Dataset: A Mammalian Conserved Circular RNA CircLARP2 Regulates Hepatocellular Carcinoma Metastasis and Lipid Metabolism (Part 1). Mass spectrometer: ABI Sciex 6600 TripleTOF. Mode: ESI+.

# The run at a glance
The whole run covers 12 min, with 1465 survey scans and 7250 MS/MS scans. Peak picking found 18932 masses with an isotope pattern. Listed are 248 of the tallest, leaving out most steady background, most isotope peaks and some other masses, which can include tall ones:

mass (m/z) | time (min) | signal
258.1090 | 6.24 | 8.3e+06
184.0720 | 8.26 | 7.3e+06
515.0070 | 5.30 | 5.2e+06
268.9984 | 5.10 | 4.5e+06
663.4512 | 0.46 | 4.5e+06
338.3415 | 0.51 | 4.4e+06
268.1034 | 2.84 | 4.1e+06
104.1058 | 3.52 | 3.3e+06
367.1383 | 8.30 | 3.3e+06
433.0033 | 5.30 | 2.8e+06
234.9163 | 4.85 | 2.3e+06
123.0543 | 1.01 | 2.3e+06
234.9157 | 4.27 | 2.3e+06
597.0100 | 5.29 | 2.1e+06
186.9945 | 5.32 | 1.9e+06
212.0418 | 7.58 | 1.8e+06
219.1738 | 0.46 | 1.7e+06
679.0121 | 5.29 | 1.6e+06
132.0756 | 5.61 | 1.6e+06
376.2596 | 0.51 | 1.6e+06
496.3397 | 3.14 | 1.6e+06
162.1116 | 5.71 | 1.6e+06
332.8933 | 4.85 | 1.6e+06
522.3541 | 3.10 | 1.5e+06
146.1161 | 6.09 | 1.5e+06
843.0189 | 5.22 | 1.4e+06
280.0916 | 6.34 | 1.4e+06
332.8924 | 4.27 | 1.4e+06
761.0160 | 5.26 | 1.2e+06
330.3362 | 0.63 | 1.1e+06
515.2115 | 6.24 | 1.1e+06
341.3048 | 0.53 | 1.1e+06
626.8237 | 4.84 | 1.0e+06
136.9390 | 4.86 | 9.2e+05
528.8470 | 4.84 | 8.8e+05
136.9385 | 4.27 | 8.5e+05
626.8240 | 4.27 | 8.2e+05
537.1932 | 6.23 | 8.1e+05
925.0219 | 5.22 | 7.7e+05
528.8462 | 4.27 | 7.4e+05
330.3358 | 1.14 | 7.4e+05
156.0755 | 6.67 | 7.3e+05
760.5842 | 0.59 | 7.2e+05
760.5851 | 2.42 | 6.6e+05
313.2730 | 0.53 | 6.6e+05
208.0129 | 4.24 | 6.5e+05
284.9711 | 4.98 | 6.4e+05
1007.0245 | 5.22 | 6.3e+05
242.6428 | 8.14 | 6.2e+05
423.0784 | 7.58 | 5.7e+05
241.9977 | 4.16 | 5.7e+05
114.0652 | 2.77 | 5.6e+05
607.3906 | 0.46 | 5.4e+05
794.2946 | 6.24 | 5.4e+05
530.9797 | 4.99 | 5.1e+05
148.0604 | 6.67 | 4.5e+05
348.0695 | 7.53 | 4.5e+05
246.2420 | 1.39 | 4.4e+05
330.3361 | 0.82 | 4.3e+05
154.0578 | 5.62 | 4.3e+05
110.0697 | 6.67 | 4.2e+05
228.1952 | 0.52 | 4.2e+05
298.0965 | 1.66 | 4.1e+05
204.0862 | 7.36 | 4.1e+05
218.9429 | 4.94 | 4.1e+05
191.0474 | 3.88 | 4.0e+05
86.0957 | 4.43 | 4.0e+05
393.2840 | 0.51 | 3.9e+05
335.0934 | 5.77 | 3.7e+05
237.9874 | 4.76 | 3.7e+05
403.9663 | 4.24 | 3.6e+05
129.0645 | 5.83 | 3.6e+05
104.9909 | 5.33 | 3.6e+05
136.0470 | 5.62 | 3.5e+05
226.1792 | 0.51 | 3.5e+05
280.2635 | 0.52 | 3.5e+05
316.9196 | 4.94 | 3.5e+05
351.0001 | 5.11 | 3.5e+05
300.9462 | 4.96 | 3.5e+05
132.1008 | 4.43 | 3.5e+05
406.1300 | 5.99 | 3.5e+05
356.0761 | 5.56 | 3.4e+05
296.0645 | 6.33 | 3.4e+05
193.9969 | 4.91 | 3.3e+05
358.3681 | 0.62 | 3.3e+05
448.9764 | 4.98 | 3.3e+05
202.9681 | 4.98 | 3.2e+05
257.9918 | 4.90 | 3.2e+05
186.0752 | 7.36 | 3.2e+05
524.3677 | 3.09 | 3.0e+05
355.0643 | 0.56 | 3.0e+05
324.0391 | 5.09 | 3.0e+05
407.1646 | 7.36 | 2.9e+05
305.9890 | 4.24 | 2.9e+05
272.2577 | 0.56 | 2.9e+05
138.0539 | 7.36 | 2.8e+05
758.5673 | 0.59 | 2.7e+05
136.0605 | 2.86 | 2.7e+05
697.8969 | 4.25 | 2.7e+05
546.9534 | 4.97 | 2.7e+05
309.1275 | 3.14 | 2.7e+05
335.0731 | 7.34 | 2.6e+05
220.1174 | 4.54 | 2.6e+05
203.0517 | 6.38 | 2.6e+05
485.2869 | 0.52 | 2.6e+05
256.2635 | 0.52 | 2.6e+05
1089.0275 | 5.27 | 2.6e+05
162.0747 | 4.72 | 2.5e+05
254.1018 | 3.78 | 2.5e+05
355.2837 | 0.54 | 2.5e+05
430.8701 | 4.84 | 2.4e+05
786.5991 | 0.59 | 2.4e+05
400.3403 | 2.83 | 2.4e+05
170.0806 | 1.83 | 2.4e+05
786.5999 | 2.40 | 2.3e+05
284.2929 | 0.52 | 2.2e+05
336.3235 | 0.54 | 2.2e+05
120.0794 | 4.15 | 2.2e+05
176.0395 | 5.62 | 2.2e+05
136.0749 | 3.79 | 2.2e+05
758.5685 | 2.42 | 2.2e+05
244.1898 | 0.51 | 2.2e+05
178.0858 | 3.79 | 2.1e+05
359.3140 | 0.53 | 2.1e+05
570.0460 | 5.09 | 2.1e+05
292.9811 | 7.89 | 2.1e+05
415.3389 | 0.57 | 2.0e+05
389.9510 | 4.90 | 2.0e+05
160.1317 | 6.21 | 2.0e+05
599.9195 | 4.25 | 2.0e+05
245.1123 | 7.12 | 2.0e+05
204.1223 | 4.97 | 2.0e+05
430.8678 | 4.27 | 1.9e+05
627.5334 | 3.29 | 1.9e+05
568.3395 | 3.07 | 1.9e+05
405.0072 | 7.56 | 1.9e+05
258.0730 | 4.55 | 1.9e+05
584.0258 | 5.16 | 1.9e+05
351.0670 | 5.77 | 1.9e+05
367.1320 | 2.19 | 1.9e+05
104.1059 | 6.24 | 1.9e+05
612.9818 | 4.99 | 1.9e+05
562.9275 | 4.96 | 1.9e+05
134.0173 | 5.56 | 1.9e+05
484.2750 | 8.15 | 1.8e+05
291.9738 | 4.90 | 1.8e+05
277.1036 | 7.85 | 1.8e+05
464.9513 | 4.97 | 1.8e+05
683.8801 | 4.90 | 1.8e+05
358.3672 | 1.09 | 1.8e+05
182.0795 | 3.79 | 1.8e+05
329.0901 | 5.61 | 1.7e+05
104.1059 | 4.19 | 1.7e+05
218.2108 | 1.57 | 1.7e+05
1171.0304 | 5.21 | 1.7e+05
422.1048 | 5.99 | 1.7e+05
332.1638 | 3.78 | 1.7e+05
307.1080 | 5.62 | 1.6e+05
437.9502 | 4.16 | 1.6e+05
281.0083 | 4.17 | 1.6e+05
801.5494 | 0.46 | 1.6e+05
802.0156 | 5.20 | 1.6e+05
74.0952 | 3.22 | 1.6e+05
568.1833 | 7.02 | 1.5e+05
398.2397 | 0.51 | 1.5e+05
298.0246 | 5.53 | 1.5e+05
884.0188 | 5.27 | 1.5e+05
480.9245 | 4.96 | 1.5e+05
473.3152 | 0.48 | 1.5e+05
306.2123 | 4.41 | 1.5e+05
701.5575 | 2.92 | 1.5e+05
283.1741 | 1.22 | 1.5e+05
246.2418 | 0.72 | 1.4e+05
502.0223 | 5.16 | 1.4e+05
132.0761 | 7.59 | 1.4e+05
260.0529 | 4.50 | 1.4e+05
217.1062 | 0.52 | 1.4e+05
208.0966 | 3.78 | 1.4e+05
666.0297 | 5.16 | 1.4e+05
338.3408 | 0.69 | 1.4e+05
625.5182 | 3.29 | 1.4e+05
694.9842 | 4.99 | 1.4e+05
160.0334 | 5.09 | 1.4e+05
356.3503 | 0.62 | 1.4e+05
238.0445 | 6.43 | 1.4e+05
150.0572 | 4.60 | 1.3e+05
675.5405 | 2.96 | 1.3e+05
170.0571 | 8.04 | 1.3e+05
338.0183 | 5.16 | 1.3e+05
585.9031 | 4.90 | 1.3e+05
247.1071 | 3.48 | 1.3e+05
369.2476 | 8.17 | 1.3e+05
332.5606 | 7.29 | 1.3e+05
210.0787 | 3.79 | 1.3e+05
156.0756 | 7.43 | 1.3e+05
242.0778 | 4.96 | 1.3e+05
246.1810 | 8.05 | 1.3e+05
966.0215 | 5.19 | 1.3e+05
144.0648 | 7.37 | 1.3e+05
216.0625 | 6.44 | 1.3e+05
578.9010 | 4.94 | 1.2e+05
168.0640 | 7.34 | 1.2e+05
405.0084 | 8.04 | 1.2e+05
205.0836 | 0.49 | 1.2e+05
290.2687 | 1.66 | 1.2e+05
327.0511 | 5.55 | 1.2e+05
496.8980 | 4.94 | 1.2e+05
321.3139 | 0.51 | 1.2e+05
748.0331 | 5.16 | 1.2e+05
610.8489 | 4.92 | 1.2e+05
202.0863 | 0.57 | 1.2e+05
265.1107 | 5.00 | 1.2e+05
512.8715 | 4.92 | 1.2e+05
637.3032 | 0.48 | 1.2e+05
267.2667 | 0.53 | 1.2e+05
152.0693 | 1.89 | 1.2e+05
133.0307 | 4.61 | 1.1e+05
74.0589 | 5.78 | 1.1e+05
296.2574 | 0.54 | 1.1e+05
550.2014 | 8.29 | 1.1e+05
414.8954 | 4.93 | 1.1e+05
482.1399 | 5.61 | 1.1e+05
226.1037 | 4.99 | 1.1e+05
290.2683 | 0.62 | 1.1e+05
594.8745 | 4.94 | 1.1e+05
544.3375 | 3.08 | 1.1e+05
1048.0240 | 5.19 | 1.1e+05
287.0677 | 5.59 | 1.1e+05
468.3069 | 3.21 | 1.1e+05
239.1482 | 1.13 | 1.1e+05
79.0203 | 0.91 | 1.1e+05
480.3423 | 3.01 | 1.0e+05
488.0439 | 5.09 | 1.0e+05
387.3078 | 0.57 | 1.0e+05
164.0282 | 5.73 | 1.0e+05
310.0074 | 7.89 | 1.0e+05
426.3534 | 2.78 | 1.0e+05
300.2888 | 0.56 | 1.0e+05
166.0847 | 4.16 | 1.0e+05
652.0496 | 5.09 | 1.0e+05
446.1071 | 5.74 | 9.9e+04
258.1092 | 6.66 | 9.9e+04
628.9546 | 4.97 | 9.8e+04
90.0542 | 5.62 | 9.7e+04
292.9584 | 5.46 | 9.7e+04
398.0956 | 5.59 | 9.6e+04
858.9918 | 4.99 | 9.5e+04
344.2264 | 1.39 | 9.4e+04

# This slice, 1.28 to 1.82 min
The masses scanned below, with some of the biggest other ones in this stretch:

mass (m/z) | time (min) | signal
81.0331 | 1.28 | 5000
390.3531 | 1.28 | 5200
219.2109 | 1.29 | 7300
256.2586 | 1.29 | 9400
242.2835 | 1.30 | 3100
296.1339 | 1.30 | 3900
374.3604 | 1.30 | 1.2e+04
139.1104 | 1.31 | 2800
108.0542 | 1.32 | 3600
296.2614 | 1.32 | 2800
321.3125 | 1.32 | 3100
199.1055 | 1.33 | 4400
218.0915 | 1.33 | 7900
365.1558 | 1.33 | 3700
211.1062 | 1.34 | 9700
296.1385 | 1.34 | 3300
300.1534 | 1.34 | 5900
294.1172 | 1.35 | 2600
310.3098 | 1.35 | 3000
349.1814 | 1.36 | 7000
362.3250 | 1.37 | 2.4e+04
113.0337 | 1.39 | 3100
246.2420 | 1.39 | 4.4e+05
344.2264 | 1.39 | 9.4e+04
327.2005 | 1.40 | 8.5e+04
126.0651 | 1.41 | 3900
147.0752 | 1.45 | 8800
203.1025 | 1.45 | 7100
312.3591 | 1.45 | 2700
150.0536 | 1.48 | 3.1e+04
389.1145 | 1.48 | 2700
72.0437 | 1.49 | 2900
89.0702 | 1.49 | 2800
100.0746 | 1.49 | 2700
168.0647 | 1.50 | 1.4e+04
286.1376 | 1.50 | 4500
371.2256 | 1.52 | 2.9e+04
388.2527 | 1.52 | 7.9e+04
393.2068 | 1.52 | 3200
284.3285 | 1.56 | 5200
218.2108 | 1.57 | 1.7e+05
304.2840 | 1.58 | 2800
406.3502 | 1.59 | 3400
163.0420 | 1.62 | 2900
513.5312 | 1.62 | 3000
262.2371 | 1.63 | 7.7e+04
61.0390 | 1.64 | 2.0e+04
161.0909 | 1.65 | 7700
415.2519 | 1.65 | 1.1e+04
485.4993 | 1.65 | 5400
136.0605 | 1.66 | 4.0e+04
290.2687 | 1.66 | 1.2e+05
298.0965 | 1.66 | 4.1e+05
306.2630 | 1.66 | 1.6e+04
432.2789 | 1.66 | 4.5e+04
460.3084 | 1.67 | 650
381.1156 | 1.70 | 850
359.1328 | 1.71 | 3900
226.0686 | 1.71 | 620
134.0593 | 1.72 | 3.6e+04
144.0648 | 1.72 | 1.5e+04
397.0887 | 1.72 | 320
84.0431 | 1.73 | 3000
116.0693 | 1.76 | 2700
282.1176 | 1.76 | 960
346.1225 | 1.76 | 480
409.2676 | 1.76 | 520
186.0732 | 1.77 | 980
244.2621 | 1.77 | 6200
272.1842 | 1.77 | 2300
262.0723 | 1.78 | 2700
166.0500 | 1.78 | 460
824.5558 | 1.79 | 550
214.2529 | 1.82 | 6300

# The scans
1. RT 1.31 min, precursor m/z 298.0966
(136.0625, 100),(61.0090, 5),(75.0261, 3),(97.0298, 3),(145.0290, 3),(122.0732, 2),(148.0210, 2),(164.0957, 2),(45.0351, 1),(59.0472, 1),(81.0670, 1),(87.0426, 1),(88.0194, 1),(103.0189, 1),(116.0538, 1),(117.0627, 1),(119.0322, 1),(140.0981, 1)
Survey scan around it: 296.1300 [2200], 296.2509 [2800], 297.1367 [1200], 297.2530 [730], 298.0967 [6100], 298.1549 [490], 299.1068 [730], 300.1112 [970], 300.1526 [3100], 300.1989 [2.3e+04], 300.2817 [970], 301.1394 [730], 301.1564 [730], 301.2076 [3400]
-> Neutral formula C11H15N5O3S ([M+H]+); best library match 5'-methylthioadenosine, SMILES CSCC1OC(n2cnc3c(N)ncnc32)C(O)C1O. Belongs to Nucleosides, nucleotides, and analogues / 5-deoxyribonucleosides.
Assigned peaks:
  m/z 75.0261 C3H7S+
  m/z 136.0625 C5H6N5+ protonated adenine

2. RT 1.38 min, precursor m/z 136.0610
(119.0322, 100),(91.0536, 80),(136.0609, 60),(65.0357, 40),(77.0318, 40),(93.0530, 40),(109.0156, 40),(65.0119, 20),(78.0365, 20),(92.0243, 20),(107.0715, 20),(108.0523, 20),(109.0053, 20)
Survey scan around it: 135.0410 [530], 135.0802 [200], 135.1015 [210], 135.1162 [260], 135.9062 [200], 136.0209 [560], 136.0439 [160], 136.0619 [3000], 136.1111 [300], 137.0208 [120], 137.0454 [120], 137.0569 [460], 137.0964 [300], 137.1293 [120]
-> Ion formula probably C5H6N5+.

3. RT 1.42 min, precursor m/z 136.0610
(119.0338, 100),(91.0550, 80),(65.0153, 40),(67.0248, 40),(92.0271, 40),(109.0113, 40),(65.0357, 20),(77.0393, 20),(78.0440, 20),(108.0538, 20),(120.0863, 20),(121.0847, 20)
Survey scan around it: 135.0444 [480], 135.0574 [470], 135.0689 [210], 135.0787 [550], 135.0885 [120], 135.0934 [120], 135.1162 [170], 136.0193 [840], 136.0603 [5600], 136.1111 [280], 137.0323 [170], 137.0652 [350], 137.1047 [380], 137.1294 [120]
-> The ion is C5H6N5+. A better scan would help confirm this. Much of the strong signal is not assigned to this ion.

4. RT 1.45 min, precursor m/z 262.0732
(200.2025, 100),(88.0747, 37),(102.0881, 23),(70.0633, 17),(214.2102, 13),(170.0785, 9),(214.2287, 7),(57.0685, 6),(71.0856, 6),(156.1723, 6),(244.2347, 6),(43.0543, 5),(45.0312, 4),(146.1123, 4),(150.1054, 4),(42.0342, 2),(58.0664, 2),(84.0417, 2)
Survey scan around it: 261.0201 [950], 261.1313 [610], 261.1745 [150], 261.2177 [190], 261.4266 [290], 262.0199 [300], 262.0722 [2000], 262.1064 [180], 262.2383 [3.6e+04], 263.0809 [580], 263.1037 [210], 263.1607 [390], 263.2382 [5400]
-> Small ions: 88.0747 C4H10NO+, 71.0856 C5H11+, 57.0685 C4H9+. No confident formula. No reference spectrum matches. The spectrum may be mixed.

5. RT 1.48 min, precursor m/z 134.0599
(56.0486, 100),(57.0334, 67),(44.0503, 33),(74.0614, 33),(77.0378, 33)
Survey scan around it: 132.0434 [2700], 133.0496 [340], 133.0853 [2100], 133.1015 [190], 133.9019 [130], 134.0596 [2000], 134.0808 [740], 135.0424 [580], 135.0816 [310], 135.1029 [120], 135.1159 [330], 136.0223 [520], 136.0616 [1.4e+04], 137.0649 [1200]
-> The ion is C8H8NO+. A better scan would help confirm this.

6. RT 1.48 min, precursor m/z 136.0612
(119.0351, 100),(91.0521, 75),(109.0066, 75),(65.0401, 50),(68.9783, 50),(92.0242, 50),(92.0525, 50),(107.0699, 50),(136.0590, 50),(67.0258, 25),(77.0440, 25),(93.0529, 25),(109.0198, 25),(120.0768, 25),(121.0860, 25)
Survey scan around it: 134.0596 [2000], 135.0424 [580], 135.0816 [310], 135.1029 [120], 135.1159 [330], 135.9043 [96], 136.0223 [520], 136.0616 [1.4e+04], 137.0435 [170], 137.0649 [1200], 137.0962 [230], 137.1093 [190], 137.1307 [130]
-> Losses from the precursor: NH3 to 119.0351. No confident formula. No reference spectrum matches.

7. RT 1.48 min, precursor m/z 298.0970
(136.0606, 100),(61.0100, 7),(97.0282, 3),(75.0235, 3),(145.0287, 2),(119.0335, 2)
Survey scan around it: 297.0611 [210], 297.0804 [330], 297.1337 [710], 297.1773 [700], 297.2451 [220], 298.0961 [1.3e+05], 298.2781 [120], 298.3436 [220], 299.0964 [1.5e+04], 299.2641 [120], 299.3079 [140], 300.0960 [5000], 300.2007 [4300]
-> Neutral formula C11H15N5O3S ([M+H]+); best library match 5'-methylthioadenosine, SMILES CSCC1OC(n2cnc3c(N)ncnc32)C(O)C1O. Belongs to 5-deoxyribonucleosides.
Assigned peaks:
  m/z 61.0100 C2H5S+
  m/z 97.0282 C5H5O2+
  m/z 136.0606 C5H6N5+ protonated adenine

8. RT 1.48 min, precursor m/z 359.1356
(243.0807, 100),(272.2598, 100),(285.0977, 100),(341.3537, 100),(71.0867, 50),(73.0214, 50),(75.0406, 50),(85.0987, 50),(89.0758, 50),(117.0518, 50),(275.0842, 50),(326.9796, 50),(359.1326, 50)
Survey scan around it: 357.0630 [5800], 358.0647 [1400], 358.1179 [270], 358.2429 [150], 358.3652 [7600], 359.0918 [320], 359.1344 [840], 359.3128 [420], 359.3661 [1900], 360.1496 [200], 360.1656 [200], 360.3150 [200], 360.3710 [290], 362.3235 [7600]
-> Ion formula probably C17H19N4O5+. A better scan would help confirm this. The spectrum may be mixed.

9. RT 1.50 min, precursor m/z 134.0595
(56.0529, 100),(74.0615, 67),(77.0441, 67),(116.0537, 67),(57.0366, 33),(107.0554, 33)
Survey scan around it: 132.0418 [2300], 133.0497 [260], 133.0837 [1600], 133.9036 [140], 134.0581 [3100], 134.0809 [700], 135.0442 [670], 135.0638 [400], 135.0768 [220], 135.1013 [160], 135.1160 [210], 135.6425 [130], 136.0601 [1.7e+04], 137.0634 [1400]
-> Ion formula probably C8H8NO+. A better scan would help confirm this. Much of the strong signal is not assigned to this ion.

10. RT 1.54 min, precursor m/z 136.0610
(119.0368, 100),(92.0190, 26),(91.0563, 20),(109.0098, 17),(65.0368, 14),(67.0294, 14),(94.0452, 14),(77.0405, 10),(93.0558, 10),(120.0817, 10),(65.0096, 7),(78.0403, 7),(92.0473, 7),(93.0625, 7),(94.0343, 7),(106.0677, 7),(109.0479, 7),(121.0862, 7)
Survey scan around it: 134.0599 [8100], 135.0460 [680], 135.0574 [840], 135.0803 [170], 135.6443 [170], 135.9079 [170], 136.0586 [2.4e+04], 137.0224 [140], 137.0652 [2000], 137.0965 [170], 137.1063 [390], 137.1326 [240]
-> Comes out with scan 7, whose fragments include this mass, so it may be a piece broken off in the ion source. Going by this scan only: Ion formula probably C5H6N5+.

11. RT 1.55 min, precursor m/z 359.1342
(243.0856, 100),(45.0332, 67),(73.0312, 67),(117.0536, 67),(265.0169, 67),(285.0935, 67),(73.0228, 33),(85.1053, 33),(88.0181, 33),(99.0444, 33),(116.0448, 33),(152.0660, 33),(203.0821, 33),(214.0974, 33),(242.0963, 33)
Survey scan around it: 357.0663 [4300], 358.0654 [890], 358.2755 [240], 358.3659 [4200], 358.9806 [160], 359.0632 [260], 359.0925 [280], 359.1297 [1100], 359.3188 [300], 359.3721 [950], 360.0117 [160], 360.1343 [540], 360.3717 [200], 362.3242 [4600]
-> Likely formula C17H18N4O5 ([M+H]+, ion C17H19N4O5+). A better scan would help confirm this. Estimated probability 0.71.
Assigned peaks:
  m/z 45.0332 C2H5O+
  m/z 99.0444 C5H7O2+
  m/z 116.0448 C3H6N3O2+
  m/z 117.0536 C5H9O3+
  m/z 152.0660 C3H10N3O4+
  m/z 203.0821 C11H11N2O2+
  m/z 214.0974 C12H12N3O+
  m/z 243.0856 C12H11N4O2+
Candidates, with the chance of each:
  CC(=O)C(O)C(O)Cn1c2nc(=O)[nH]c(=O)c-2nc2cc(C)c(C)cc21 as [M+H]+ (0.12)
  Cc1cc2nc3c(=O)[nH]c(=O)nc-3n(CC3OCC(O)C3O)c2cc1C as [M+H]+ (0.11)
  Riboflavin, Cc1cc2nc3c(=O)[nH]c(=O)nc-3n(CC(O)C(O)C(O)CO)c2cc1C as [M+H-H2O]+ (0.04)
  Cc1cc2nc3c(=O)[nH]c(=O)nc-3n(CC(O)C3COCO3)c2cc1C as [M+H]+ (0.03)
  none of these (0.70)

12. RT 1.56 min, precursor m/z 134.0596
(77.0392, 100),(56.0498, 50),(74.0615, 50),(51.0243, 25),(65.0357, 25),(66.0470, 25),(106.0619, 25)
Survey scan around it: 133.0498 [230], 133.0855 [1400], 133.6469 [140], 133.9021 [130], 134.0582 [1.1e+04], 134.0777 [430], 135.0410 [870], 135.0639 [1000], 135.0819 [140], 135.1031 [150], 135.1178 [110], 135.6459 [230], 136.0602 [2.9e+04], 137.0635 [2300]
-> Ion formula probably C8H8NO+. Possibly formed in the source.

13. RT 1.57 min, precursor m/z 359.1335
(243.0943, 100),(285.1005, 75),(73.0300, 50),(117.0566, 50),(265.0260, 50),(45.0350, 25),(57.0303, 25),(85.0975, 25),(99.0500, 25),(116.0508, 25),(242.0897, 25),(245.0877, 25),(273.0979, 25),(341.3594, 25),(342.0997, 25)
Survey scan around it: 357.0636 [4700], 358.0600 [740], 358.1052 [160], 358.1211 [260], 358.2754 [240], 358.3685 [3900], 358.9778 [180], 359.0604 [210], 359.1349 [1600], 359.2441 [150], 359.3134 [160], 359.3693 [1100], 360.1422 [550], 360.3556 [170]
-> Ion formula probably C17H19N4O5+. A better scan would help confirm this. The spectrum may be mixed.

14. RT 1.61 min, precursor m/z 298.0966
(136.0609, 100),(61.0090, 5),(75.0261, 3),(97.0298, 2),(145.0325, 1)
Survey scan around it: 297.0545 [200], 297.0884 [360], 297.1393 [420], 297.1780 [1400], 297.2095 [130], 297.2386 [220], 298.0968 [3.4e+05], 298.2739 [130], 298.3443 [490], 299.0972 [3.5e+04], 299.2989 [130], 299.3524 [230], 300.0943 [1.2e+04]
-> Neutral formula C11H15N5O3S ([M+H]+); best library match 5'-methylthioadenosine, SMILES CSCC1OC(n2cnc3c(N)ncnc32)C(O)C1O. Belongs to 5-deoxyribonucleosides.
Assigned peaks:
  m/z 61.0090 C2H5S+
  m/z 75.0261 C3H7S+
  m/z 136.0609 C5H6N5+ protonated adenine
  m/z 145.0325 C6H9O2S+

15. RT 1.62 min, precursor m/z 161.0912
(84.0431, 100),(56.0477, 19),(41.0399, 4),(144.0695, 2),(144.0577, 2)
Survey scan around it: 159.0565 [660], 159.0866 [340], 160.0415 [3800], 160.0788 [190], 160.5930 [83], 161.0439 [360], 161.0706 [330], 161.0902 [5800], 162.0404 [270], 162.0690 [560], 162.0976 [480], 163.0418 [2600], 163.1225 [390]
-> Likely formula C6H12N2O3 ([M+H]+, ion C6H13N2O3+). Estimated probability 0.95.
Assigned peaks:
  m/z 41.0399 C3H5+
  m/z 84.0431 C4H6NO+ loss of C2H7NO2
Candidates for C6H12N2O3 [M+H]+, with the chance of each:
  Methyl 2,5-diamino-5-oxopentanoate, COC(=O)C(N)CCC(N)=O (0.12)
  none of these (0.88)

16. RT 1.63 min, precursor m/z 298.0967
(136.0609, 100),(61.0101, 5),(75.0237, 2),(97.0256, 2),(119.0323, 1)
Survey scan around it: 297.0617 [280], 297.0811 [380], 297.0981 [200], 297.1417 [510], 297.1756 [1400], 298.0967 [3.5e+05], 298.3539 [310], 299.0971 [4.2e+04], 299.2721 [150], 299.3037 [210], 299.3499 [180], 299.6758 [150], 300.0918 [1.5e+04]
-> Likely 5'-methylthioadenosine, CSCC1OC(n2cnc3c(N)ncnc32)C(O)C1O (C11H15N5O3S, [M+H]+). Estimated probability 0.79. Class: 5'-deoxyribonucleosides.
Assigned peaks:
  m/z 61.0101 C2H5S+
  m/z 136.0609 C5H6N5+ protonated adenine
Candidates for C11H15N5O3S [M+H]+, with the chance of each:
  5'-methylthioadenosine, CSCC1OC(n2cnc3c(N)ncnc32)C(O)C1O (0.79)
  none of these (0.21)

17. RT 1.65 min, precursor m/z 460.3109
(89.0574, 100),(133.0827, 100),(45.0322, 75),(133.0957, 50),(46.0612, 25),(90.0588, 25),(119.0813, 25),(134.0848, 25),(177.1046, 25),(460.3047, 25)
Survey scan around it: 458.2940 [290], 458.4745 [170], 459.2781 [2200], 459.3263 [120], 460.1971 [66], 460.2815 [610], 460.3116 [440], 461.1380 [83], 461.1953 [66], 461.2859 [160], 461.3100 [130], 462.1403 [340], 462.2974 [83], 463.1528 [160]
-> Small ions: 133.0957 C5H13N2O2+, 45.0322 C2H5O+. No confident formula. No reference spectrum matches. The spectrum may be mixed.

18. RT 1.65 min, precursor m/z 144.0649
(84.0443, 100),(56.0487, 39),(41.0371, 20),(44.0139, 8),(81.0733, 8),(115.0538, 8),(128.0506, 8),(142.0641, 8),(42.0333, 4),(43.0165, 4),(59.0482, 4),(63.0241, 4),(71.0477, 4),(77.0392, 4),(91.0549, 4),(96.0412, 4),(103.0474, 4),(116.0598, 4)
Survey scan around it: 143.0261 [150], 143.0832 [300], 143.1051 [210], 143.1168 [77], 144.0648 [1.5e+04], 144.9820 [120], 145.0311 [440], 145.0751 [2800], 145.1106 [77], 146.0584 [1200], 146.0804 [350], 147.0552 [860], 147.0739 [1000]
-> Likely formula C6H9NO3 ([M+H]+, ion C6H10NO3+). Estimated probability 0.93.
Assigned peaks:
  m/z 41.0371 C3H5+
  m/z 42.0333 C2H4N+
  m/z 43.0165 C2H3O+
  m/z 44.0139 CH2NO+
  m/z 56.0487 C3H6N+ loss of C3H4O3
  m/z 59.0482 C3H7O+ loss of C3H3NO2
  m/z 63.0241 C5H3+
  m/z 71.0477 C4H7O+ loss of C2H3NO2
  m/z 84.0443 C4H6NO+ loss of C2H4O2
Candidates for C6H9NO3 [M+H]+, with the chance of each:
  Methyl L-pyroglutamate, COC(=O)C1CCC(O)=N1 (0.33)
  none of these (0.67)

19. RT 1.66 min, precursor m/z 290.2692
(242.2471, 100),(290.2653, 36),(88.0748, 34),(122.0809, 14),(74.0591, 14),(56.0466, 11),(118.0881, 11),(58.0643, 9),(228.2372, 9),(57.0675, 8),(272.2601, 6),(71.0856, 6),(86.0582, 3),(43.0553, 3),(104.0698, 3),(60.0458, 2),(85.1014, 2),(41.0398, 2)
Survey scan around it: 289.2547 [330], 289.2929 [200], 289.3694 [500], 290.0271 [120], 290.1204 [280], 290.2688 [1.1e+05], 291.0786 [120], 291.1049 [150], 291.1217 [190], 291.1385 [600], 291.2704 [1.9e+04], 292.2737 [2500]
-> Tentatively N,N-bis(2-hydroxyethyl)dodecan-1-amine oxide, CCCCCCCCCCCC[N+]([O-])(CCO)CCO or a related isomer (C16H35NO3, [M+H]+). Estimated probability 0.51. Class: Organonitrogen compounds.
Assigned peaks:
  m/z 58.0643 C3H8N+
  m/z 71.0856 C5H11+
  m/z 74.0591 C3H8NO+
  m/z 88.0748 C4H10NO+
  m/z 122.0809 C4H12NO3+
  m/z 242.2471 C15H32NO+ loss of CH4O2
  m/z 272.2601 C16H34NO2+ loss of H2O
  m/z 290.2653 C16H36NO3+ precursor
Candidates for C16H35NO3 [M+H]+, with the chance of each:
  N,N-bis(2-hydroxyethyl)dodecan-1-amine oxide, CCCCCCCCCCCC[N+]([O-])(CCO)CCO (0.30)
  none of these (0.70)

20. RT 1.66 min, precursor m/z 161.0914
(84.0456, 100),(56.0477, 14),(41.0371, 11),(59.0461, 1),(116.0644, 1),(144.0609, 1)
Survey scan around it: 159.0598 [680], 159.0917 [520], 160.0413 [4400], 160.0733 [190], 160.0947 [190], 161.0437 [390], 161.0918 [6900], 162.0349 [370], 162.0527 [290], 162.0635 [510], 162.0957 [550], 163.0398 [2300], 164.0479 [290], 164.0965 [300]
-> Likely formula C6H12N2O3 ([M+H]+, ion C6H13N2O3+). Estimated probability 0.95.
Assigned peaks:
  m/z 41.0371 C3H5+
  m/z 84.0456 C4H6NO+ loss of C2H7NO2
Candidates for C6H12N2O3 [M+H]+, with the chance of each:
  Methyl 2,5-diamino-5-oxopentanoate, COC(=O)C(N)CCC(N)=O (0.12)
  none of these (0.88)

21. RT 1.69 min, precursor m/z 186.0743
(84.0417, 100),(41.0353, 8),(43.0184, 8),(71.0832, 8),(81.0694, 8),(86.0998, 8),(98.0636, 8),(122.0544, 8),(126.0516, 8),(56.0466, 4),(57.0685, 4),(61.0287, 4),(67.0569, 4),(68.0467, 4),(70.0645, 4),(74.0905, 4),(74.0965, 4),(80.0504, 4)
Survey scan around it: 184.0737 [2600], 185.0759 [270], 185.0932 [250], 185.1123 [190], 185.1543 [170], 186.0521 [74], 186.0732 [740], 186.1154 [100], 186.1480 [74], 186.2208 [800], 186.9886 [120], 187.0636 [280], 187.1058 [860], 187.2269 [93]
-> The ion is C8H12NO4+. A better scan would help confirm this. The spectrum may be mixed.

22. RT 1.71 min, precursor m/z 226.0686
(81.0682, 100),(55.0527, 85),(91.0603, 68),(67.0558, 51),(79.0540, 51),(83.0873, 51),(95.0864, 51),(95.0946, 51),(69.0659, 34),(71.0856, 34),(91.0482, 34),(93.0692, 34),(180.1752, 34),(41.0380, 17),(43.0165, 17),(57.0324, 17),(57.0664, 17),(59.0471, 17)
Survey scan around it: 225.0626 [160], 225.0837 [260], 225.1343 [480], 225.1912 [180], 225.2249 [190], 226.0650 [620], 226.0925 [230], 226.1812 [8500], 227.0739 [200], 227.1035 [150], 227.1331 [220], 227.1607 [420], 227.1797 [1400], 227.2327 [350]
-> Small ions: 79.0540 C6H7+, 71.0856 C5H11+, 57.0324 C3H5O+, 55.0527 C4H7+, 43.0165 C2H3O+, 41.0380 C3H5+. No confident formula. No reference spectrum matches.

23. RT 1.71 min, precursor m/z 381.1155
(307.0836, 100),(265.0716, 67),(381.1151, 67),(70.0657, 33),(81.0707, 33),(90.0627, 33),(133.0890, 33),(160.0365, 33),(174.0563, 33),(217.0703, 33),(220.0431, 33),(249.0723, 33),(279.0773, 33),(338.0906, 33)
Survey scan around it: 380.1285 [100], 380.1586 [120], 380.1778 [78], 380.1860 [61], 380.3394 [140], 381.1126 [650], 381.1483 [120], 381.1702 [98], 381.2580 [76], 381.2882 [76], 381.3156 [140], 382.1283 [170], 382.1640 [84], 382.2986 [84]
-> Appears at about the same time as scan 11, and together they fit one molecule, C17H18N4O5, as [M+H]+ there and [M+Na]+ here. So this ion is probably C17H18N4NaO5+.
Assigned peaks:
  m/z 70.0657 C4H8N+
  m/z 81.0707 C6H9+
  m/z 160.0365 C7H7NNaO2+
  m/z 279.0773 C16H11N2O3+
  m/z 307.0836 C16H11N4O3+
  m/z 381.1151 C17H18N4NaO5+ precursor

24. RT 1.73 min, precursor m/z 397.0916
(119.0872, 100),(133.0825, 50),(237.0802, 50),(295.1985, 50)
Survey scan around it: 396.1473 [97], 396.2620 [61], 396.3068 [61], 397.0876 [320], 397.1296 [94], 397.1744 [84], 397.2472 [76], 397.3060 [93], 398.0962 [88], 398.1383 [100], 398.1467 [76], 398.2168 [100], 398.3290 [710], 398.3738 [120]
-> Appears at about the same time as scan 11, and the two masses fit one molecule, C17H18N4O5, as [M+H]+ there and [M+K]+ here. That would make the ion C17H18KN4O5+.

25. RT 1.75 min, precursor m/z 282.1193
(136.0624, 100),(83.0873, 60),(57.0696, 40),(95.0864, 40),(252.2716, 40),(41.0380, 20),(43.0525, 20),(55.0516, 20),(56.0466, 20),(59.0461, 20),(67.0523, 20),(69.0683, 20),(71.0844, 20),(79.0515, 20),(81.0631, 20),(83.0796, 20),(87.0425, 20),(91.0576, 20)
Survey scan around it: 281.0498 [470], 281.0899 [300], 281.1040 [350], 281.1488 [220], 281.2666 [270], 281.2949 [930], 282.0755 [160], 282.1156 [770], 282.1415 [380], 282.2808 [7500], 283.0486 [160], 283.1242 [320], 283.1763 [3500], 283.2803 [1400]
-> Losses from the precursor: C6H10O4 to 136.0624. Small ions: 95.0864 C7H11+, 87.0425 C4H7O2+, 71.0844 C5H11+, 69.0683 C5H9+, 57.0696 C4H9+, 41.0380 C3H5+. No confident formula. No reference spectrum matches.

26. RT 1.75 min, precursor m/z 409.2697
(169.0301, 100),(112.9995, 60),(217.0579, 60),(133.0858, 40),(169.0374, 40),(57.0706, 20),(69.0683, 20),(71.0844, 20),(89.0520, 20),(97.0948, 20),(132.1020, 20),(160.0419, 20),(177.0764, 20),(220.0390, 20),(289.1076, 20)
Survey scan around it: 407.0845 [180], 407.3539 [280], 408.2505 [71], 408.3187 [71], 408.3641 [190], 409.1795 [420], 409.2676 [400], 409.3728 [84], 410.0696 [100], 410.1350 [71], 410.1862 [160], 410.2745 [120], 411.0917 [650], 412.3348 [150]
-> Ion formula probably C20H42O6P+. A better scan would help confirm this. The spectrum may be mixed.

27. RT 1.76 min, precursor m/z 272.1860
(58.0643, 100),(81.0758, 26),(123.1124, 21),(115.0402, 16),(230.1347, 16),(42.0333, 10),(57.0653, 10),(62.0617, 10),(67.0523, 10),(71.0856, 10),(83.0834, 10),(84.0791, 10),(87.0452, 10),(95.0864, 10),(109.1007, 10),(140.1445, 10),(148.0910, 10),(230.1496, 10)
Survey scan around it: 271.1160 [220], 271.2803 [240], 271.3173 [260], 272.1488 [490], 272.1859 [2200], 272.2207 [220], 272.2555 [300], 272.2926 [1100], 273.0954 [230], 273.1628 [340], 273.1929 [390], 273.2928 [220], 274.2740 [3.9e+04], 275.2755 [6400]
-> Ion formula probably C14H26NO4+. A better scan would help confirm this. Estimated probability 0.79. The spectrum may be mixed.
Assigned peaks:
  m/z 42.0333 C2H4N+
  m/z 58.0643 C3H8N+
  m/z 71.0856 C5H11+
  m/z 87.0452 C4H7O2+
  m/z 95.0864 C7H11+
  m/z 109.1007 C8H13+
  m/z 115.0402 C5H7O3+
  m/z 140.1445 C9H18N+

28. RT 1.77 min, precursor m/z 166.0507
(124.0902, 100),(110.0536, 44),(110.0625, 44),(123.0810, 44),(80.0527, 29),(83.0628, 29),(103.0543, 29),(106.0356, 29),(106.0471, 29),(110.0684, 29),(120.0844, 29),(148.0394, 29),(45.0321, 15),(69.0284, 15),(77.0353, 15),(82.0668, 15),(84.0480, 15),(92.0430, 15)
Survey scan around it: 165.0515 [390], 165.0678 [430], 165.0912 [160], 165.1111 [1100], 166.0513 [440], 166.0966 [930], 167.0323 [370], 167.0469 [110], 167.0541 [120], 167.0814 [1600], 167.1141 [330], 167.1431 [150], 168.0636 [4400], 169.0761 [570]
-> Small ions: 103.0543 C8H7+, 45.0321 C2H5O+. No confident formula. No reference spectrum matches. The spectrum may be mixed.

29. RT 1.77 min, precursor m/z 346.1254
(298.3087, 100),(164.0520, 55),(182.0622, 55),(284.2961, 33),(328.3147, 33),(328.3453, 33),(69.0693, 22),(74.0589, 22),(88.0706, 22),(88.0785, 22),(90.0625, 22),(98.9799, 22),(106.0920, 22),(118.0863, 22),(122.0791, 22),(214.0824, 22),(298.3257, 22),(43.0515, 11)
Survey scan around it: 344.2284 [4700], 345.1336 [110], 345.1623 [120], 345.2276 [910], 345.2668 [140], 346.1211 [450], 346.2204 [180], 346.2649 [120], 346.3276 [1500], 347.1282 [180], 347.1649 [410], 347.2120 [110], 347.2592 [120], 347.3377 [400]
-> Losses from the precursor: C5H8O4 to 214.0824. Small ions: 118.0863 C5H12NO2+, 74.0589 C3H8NO+, 69.0693 C5H9+. No confident formula. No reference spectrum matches.

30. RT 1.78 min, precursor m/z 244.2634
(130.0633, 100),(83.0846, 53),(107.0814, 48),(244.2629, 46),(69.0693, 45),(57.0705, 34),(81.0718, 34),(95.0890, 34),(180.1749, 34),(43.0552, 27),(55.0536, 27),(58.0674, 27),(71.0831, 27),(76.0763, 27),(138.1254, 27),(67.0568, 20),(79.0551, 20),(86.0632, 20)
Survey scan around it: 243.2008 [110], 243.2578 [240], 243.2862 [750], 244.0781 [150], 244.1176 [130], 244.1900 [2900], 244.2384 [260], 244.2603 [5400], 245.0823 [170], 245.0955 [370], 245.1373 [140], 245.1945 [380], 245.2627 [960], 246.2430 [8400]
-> Small ions: 76.0763 C3H10NO+, 57.0705 C4H9+, 43.0552 C3H7+. No confident formula. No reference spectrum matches.

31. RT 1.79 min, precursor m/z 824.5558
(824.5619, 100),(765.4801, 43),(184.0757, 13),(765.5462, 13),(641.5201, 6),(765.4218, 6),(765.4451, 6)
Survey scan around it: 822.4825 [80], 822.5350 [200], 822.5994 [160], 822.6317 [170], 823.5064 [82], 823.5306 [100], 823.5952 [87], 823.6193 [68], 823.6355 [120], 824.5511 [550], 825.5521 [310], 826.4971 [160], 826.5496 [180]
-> Likely the lipid PC 36:2 (C44H84NO8P, [M+K]+). Another ion of the same compound would help confirm this. Estimated probability 0.78.
Assigned peaks:
  m/z 184.0757 C12H10NO+
  m/z 765.4801 C41H75KO8P+ loss of C3H9N
  m/z 824.5619 C44H84KNO8P+ precursor

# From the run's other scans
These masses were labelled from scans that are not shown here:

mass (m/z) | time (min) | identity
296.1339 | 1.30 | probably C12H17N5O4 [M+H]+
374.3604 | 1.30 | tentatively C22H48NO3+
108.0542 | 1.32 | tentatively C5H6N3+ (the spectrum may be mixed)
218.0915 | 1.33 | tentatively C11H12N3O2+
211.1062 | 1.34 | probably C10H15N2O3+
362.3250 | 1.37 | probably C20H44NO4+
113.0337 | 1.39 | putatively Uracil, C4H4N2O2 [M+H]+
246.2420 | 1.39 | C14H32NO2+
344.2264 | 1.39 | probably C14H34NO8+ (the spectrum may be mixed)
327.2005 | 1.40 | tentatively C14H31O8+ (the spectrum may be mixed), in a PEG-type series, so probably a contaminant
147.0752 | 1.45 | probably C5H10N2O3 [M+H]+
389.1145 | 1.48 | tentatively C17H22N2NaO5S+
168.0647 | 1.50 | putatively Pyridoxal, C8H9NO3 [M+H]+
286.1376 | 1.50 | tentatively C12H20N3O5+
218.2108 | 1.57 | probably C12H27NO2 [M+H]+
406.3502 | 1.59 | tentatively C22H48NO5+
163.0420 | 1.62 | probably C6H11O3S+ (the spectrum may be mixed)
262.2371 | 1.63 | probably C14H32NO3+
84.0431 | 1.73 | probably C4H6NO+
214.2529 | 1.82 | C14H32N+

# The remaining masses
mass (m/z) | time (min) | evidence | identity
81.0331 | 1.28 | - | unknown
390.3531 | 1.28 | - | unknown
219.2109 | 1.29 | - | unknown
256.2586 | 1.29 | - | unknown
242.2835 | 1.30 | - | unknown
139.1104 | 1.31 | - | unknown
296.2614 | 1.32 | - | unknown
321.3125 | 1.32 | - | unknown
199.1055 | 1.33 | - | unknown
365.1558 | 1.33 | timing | probably [M+K]+ of the molecule that gives 344.2264 (C14H30O8)
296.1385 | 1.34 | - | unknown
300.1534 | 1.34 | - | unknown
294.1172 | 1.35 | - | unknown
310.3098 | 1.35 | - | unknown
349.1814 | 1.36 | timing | probably [M+Na]+ of the molecule that gives 344.2264 (C14H30O8)
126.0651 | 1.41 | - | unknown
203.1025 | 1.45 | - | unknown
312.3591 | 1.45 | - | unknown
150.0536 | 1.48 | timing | probably [M+H-H2O]+ of the molecule that gives 168.0647 (putatively Pyridoxal)
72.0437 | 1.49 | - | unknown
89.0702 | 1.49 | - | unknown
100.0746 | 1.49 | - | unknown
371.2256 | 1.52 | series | probably a PEG-type polymer or detergent, in a series with steps of C2H4O
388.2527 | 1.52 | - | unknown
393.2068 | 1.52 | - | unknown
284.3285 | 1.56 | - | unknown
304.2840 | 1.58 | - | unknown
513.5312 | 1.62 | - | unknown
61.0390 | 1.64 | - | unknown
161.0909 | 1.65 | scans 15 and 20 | probably C6H12N2O3 [M+H]+
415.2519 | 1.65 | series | probably a PEG-type polymer or detergent, in a series with steps of C2H4O
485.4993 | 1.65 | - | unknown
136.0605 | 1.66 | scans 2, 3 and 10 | tentatively C5H6N5+
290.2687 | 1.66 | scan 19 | tentatively N,N-bis(2-hydroxyethyl)dodecan-1-amine oxide or an isomer, C16H35NO3 [M+H]+, usually a lab contaminant
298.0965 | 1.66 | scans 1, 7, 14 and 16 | putatively 5'-methylthioadenosine, C11H15N5O3S [M+H]+
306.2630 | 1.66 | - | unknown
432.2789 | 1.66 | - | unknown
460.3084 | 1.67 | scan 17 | unknown
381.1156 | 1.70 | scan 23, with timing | probably [M+Na]+ of the molecule that gives 359.1328 (C17H18N4O5)
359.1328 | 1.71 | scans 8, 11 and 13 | probably C17H18N4O5 [M+H]+
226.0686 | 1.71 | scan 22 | unknown
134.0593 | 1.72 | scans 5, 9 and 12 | probably C8H8NO+
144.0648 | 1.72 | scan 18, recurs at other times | probably C6H9NO3 [M+H]+ (perhaps background, or a peak's tail)
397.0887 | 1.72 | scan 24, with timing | probably [M+K]+ of the molecule that gives 359.1328 (C17H18N4O5)
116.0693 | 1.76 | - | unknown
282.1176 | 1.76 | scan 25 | unknown
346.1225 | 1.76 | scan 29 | unknown
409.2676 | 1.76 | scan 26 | tentatively C20H42O6P+ (the spectrum may be mixed)
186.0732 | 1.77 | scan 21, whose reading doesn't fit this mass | unknown
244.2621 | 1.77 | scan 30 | unknown
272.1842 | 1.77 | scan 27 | tentatively C14H26NO4+ (the spectrum may be mixed)
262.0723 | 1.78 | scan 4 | unknown
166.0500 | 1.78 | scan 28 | unknown
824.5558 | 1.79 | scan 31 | likely PC 36:2, C44H84NO8P [M+K]+

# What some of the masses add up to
- At 1.39 min, 3 masses probably come from one molecule, C14H30O8: 344.2264 [M+NH4]+, 349.1814 [M+Na]+ and 365.1558 [M+K]+.
- At 1.50 min, 2 masses probably come from one molecule, putatively Pyridoxal (C8H9NO3): 168.0647 [M+H]+ and 150.0536 [M+H-H2O]+.
- At 1.71 min, 3 masses probably come from one molecule, C17H18N4O5: 359.1328 [M+H]+, 381.1156 [M+Na]+ and 397.0887 [M+K]+.